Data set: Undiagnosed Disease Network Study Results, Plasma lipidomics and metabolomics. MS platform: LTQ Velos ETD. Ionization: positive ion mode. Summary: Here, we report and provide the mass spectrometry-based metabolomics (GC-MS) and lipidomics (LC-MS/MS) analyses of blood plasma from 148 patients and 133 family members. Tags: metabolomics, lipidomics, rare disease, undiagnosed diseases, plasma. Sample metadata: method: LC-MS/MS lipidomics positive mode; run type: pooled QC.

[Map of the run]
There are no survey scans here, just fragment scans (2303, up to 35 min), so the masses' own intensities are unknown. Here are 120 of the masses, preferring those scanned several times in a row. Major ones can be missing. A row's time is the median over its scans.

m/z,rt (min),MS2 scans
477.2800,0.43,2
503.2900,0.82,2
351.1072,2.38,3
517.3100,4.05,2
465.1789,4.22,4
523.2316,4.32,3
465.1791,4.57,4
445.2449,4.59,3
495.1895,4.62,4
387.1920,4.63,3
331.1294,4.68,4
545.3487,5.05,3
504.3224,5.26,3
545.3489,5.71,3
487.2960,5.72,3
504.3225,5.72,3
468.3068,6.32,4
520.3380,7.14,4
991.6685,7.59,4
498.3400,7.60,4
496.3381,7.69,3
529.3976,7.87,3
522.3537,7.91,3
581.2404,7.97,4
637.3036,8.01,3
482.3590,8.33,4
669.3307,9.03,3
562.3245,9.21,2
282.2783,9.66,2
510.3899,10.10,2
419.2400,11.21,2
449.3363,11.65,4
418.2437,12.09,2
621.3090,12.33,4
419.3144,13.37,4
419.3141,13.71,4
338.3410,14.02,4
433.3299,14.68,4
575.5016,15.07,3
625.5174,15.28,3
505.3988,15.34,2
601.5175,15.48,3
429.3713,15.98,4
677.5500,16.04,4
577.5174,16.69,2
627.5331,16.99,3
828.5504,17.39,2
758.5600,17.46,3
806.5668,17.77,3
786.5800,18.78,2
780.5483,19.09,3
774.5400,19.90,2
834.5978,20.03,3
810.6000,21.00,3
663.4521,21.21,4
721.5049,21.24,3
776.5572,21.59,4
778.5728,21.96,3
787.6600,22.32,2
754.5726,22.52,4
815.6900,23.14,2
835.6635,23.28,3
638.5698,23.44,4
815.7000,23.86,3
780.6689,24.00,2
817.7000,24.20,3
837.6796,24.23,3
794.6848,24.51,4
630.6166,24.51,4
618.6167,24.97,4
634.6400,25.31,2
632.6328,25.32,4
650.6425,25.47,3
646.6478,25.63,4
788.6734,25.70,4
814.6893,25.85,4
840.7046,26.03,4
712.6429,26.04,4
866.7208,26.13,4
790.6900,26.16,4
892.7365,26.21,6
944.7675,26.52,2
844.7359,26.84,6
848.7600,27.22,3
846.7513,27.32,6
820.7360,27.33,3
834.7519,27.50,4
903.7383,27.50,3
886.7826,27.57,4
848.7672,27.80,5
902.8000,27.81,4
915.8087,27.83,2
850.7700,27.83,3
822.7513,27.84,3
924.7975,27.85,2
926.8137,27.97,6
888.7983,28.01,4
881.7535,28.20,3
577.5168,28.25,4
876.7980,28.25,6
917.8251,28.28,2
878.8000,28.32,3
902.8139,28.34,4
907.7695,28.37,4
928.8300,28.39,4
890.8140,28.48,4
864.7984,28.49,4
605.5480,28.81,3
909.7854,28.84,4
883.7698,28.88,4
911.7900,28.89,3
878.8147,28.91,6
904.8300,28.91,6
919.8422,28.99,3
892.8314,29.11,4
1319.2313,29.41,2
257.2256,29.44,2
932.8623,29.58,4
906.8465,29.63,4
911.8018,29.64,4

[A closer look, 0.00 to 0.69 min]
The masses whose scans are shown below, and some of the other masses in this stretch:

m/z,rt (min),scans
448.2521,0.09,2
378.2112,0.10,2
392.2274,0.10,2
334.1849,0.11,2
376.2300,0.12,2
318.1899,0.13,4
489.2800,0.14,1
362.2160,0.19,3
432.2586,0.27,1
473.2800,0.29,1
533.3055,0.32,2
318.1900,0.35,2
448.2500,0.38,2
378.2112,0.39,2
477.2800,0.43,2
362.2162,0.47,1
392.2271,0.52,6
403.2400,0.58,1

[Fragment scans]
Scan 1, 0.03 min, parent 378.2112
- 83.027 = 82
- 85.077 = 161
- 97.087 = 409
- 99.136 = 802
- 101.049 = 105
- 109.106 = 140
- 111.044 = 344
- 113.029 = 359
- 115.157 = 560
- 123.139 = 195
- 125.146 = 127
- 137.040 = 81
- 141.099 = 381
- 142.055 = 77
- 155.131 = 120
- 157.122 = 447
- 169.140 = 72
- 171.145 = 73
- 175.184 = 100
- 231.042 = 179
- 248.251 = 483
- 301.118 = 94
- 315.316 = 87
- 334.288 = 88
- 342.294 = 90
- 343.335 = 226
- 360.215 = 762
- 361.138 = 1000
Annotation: Fragments with one fitting formula: 157.122 C9H17O2+, 111.044 C6H7O2+. Formula: undetermined. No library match.

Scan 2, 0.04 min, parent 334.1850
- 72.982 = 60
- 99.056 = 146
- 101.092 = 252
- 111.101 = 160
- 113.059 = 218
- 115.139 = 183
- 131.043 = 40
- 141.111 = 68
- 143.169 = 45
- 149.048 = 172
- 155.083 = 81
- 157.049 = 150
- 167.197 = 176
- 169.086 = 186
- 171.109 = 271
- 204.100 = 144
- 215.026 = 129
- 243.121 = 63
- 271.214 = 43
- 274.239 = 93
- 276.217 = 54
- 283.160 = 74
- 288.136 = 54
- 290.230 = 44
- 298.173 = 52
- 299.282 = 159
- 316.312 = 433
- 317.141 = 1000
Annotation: Fragments with one fitting formula: 157.049 C7H9O4+, 113.059 C6H9O2+, 99.056 C4H7N2O+. Formula: undetermined. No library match.

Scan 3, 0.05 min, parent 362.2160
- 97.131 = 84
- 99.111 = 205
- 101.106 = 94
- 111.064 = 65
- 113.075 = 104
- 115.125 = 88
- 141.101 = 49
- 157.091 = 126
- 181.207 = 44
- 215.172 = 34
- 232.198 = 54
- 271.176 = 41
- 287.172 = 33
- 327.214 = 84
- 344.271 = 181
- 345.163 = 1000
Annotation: The ion is C17H32NO7+. This scan alone may not settle the call. Much of the strong signal is not assigned to this ion.

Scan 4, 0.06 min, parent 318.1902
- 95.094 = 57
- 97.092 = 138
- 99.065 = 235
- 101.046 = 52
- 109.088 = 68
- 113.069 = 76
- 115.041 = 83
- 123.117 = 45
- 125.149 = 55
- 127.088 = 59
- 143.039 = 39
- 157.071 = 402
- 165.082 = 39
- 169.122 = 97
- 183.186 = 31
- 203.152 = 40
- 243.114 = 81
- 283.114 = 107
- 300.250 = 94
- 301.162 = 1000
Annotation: Best ion formula, uncertain: C15H28NO6+. This scan alone may not settle the call.

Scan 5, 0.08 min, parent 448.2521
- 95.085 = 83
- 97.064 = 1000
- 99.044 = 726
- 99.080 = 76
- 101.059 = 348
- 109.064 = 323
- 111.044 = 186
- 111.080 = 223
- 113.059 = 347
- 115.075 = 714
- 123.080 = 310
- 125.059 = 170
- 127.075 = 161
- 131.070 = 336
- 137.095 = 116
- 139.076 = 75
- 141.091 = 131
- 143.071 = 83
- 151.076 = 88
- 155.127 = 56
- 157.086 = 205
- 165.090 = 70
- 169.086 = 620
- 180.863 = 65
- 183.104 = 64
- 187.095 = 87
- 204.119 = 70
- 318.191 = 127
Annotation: Best ion formula, uncertain: C21H38NO9+.

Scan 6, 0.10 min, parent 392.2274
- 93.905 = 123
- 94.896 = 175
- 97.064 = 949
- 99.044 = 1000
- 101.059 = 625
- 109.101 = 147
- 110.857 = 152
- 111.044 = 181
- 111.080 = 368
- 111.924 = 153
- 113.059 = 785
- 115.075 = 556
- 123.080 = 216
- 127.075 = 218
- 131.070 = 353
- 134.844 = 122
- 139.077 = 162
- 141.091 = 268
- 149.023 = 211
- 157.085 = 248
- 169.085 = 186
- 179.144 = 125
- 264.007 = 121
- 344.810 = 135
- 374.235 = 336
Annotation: Best ion formula, uncertain: C18H34NO8+.

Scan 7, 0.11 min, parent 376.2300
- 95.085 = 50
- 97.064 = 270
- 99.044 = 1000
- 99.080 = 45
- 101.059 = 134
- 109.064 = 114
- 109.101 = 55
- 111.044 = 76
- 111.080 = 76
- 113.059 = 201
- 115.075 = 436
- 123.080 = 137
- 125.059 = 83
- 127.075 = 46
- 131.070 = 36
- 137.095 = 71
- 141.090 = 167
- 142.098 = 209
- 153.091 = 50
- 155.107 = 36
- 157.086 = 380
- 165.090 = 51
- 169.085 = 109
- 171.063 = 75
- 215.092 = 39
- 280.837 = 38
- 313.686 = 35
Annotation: Fragments with one fitting formula: 157.086 C8H13O3+, 115.075 C6H11O2+, 113.059 C6H9O2+, 99.044 C5H7O2+, 97.064 C6H9O+. Formula candidates: C16H35NNaO7+ 0.76. Top candidate: [M+Na]+ of C16H35NO7. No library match.

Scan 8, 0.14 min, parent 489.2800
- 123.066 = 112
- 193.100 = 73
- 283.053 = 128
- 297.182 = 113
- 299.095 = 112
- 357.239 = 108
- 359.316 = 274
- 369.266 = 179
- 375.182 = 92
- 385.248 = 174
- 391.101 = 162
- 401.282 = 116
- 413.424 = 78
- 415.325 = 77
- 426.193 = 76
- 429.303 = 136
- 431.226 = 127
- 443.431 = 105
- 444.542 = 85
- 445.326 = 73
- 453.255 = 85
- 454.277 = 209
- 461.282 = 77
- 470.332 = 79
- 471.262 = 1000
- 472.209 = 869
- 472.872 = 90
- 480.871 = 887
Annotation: Losses from the precursor: C5H8O4 to 357.239. Fragments with one fitting formula: 123.066 C5H7N4+. Formula: undetermined. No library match.

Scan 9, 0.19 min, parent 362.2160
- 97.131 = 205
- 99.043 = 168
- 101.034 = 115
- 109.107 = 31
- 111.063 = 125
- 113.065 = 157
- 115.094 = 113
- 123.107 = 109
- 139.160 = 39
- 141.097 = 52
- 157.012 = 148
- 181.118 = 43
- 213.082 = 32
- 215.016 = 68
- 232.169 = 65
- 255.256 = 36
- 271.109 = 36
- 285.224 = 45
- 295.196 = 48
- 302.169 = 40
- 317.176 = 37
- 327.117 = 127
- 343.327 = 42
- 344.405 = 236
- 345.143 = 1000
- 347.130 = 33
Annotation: The ion is C17H32NO7+. This scan alone may not settle the call. Much of the strong signal is not assigned to this ion.

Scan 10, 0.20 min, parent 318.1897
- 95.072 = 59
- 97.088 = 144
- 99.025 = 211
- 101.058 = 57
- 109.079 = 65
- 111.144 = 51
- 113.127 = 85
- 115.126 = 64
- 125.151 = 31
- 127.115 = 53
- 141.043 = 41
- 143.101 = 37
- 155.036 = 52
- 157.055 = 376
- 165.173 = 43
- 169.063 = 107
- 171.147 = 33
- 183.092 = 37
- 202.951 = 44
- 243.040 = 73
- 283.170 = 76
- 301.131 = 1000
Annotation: Best ion formula, uncertain: C15H28NO6+. This scan alone may not settle the call. Much of the strong signal is not assigned to this ion.

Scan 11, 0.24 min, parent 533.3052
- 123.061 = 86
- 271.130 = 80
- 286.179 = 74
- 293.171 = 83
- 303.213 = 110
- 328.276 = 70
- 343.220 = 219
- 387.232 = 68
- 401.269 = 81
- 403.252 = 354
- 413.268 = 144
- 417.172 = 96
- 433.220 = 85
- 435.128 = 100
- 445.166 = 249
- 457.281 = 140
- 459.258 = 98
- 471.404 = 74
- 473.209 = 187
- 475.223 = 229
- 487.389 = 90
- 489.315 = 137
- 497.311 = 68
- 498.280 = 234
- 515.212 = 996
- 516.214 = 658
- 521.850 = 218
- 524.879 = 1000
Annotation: Best ion formula, uncertain: C28H46NaO8+. This scan alone may not settle the call. Much of the strong signal is not assigned to this ion.

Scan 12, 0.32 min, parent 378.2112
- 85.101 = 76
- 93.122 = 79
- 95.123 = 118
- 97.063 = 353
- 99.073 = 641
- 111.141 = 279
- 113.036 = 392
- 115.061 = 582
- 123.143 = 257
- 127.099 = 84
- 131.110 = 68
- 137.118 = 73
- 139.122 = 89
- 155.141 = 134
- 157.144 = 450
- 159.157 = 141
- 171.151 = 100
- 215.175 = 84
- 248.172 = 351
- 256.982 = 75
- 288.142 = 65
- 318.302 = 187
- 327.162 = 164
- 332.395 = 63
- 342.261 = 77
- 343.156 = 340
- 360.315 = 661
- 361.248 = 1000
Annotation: Fragments with one fitting formula: 139.122 C8H15N2+, 85.101 C6H13+. Formula: undetermined. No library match.

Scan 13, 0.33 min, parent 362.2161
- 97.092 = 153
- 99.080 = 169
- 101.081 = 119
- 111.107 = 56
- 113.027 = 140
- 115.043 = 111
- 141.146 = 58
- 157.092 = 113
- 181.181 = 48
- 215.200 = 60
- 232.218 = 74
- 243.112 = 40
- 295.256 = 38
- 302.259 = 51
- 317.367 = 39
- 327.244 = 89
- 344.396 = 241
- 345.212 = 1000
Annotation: The ion is C17H32NO7+. This scan alone may not settle the call.

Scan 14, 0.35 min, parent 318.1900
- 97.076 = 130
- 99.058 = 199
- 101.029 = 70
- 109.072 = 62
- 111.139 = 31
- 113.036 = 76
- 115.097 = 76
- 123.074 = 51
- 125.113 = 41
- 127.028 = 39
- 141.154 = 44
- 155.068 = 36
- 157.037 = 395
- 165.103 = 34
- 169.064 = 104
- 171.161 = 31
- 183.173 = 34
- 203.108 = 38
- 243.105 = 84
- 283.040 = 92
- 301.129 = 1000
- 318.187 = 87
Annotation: The ion is C15H28NO6+. This scan alone may not settle the call. Much of the strong signal is not assigned to this ion.

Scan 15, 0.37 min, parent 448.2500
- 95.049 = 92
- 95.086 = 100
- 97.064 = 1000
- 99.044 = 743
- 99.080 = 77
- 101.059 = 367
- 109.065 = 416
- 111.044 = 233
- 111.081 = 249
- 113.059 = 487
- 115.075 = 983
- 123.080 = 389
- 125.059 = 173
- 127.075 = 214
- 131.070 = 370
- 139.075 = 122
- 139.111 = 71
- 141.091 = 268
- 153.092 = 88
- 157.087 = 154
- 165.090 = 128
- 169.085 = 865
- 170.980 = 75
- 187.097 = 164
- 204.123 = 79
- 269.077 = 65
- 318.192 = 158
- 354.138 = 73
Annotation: Fragments with one fitting formula: 115.075 C6H11O2+, 113.059 C6H9O2+, 109.065 C7H9O+, 99.044 C5H7O2+, 97.064 C6H9O+. Formula candidates: C25H38NO4S+ 0.72; C19H39NNaO9+ 0.08. Top candidate: [M+H]+ of C25H37NO4S. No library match.

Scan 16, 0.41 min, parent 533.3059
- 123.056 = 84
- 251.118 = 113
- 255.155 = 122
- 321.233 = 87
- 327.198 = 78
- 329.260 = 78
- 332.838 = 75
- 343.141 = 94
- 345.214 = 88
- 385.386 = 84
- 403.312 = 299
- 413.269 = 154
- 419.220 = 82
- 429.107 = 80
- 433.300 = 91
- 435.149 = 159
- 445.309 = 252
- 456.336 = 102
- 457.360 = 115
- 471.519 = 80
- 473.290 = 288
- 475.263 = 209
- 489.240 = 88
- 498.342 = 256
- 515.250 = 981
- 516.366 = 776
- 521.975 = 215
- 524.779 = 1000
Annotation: Best ion formula, uncertain: C28H46NaO8+. This scan alone may not settle the call. Much of the strong signal is not assigned to this ion.

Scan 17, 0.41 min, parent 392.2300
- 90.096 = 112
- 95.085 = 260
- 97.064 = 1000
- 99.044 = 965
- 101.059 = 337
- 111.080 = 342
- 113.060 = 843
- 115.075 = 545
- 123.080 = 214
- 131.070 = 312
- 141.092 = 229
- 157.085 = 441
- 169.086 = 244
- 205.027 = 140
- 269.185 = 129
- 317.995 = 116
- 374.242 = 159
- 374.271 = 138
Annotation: Fragments with one fitting formula: 157.085 C8H13O3+, 115.075 C6H11O2+, 113.060 C6H9O2+, 99.044 C5H7O2+, 97.064 C6H9O+. Formula: undetermined. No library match.

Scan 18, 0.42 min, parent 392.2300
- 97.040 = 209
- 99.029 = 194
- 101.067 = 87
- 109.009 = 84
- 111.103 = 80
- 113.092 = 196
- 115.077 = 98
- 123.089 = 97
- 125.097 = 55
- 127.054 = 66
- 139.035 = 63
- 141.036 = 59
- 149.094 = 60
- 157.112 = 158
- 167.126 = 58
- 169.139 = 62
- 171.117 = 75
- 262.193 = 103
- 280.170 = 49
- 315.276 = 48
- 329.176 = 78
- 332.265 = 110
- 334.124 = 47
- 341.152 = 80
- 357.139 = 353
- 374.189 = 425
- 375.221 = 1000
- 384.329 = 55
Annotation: Fragments with one fitting formula: 171.117 C13H15+, 127.054 C10H7+, 97.040 C4H5N2O+. Formula: undetermined. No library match.

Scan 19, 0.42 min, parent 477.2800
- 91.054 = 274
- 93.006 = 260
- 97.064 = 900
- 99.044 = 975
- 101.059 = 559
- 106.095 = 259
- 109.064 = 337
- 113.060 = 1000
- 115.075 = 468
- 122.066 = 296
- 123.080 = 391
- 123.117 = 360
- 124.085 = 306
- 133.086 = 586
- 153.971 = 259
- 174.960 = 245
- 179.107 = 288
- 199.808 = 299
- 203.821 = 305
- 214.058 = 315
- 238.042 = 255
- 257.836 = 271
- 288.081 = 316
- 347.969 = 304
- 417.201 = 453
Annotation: Fragments with one fitting formula: 133.086 C6H13O3+, 113.060 C6H9O2+, 101.059 C5H9O2+, 99.044 C5H7O2+, 97.064 C6H9O+. Possible markers: 133.086 (polyethylene glycol unit). Formula: undetermined. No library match.

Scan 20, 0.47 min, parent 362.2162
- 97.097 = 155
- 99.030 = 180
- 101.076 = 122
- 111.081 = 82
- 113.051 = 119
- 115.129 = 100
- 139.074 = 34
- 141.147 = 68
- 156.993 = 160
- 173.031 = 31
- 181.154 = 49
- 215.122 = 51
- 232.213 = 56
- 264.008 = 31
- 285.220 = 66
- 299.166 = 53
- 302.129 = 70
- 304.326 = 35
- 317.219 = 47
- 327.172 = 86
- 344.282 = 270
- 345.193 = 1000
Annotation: The ion is C17H32NO7+. This scan alone may not settle the call.

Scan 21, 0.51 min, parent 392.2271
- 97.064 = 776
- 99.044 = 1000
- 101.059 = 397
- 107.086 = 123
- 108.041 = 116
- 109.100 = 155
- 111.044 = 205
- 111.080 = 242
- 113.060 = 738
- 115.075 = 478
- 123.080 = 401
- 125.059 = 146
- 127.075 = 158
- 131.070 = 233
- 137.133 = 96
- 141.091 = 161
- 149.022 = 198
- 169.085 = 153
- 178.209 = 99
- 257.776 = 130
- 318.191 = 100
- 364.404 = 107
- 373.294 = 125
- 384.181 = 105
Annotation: Best ion formula, uncertain: C18H34NO8+.

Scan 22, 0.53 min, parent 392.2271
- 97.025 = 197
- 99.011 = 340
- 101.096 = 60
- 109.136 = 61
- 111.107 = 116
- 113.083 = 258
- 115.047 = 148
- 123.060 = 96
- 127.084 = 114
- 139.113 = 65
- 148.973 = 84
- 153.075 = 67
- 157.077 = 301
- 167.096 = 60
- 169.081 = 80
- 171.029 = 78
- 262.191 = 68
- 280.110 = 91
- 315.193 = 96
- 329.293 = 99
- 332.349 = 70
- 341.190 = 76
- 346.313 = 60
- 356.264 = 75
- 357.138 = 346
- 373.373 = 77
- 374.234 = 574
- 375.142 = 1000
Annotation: Fragments with one fitting formula: 171.029 C7H7O5+, 153.075 C5H13O5+, 101.096 C6H13O+. Formula: undetermined. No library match.

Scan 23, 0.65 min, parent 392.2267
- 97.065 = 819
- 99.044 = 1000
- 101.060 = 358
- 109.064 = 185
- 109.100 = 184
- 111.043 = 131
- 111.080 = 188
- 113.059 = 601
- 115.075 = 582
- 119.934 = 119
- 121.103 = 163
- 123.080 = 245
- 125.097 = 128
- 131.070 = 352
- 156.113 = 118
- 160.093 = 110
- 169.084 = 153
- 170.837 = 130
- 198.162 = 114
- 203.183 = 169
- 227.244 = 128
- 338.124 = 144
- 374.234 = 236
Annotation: Best ion formula, uncertain: C18H34NO8+.

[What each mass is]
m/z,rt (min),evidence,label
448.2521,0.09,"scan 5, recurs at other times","tentatively C21H38NO9+ (perhaps background, or a peak's tail)"
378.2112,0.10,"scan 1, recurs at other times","no label (perhaps background, or a peak's tail)"
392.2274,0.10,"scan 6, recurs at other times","tentatively C18H34NO8+ (perhaps background, or a peak's tail)"
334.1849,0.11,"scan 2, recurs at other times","no label (perhaps background, or a peak's tail)"
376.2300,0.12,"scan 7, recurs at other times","no label (perhaps background, or a peak's tail)"
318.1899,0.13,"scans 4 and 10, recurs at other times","tentatively C15H28NO6+ (perhaps background, or a peak's tail)"
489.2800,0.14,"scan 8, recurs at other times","no label (perhaps background, or a peak's tail)"
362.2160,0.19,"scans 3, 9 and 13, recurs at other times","probably C17H32NO7+ (the spectrum may be mixed) (perhaps background, or a peak's tail)"
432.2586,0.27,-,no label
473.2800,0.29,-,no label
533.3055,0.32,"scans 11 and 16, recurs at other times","tentatively C28H46NaO8+ (the spectrum may be mixed) (perhaps background, or a peak's tail)"
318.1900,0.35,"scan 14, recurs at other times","probably C15H28NO6+ (the spectrum may be mixed) (perhaps background, or a peak's tail)"
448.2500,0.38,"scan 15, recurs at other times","no label (perhaps background, or a peak's tail)"
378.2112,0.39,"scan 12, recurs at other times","no label (perhaps background, or a peak's tail)"
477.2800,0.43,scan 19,no label
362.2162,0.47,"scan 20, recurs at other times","probably C17H32NO7+ (perhaps background, or a peak's tail)"
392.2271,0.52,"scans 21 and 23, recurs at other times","tentatively C18H34NO8+ (perhaps background, or a peak's tail)"
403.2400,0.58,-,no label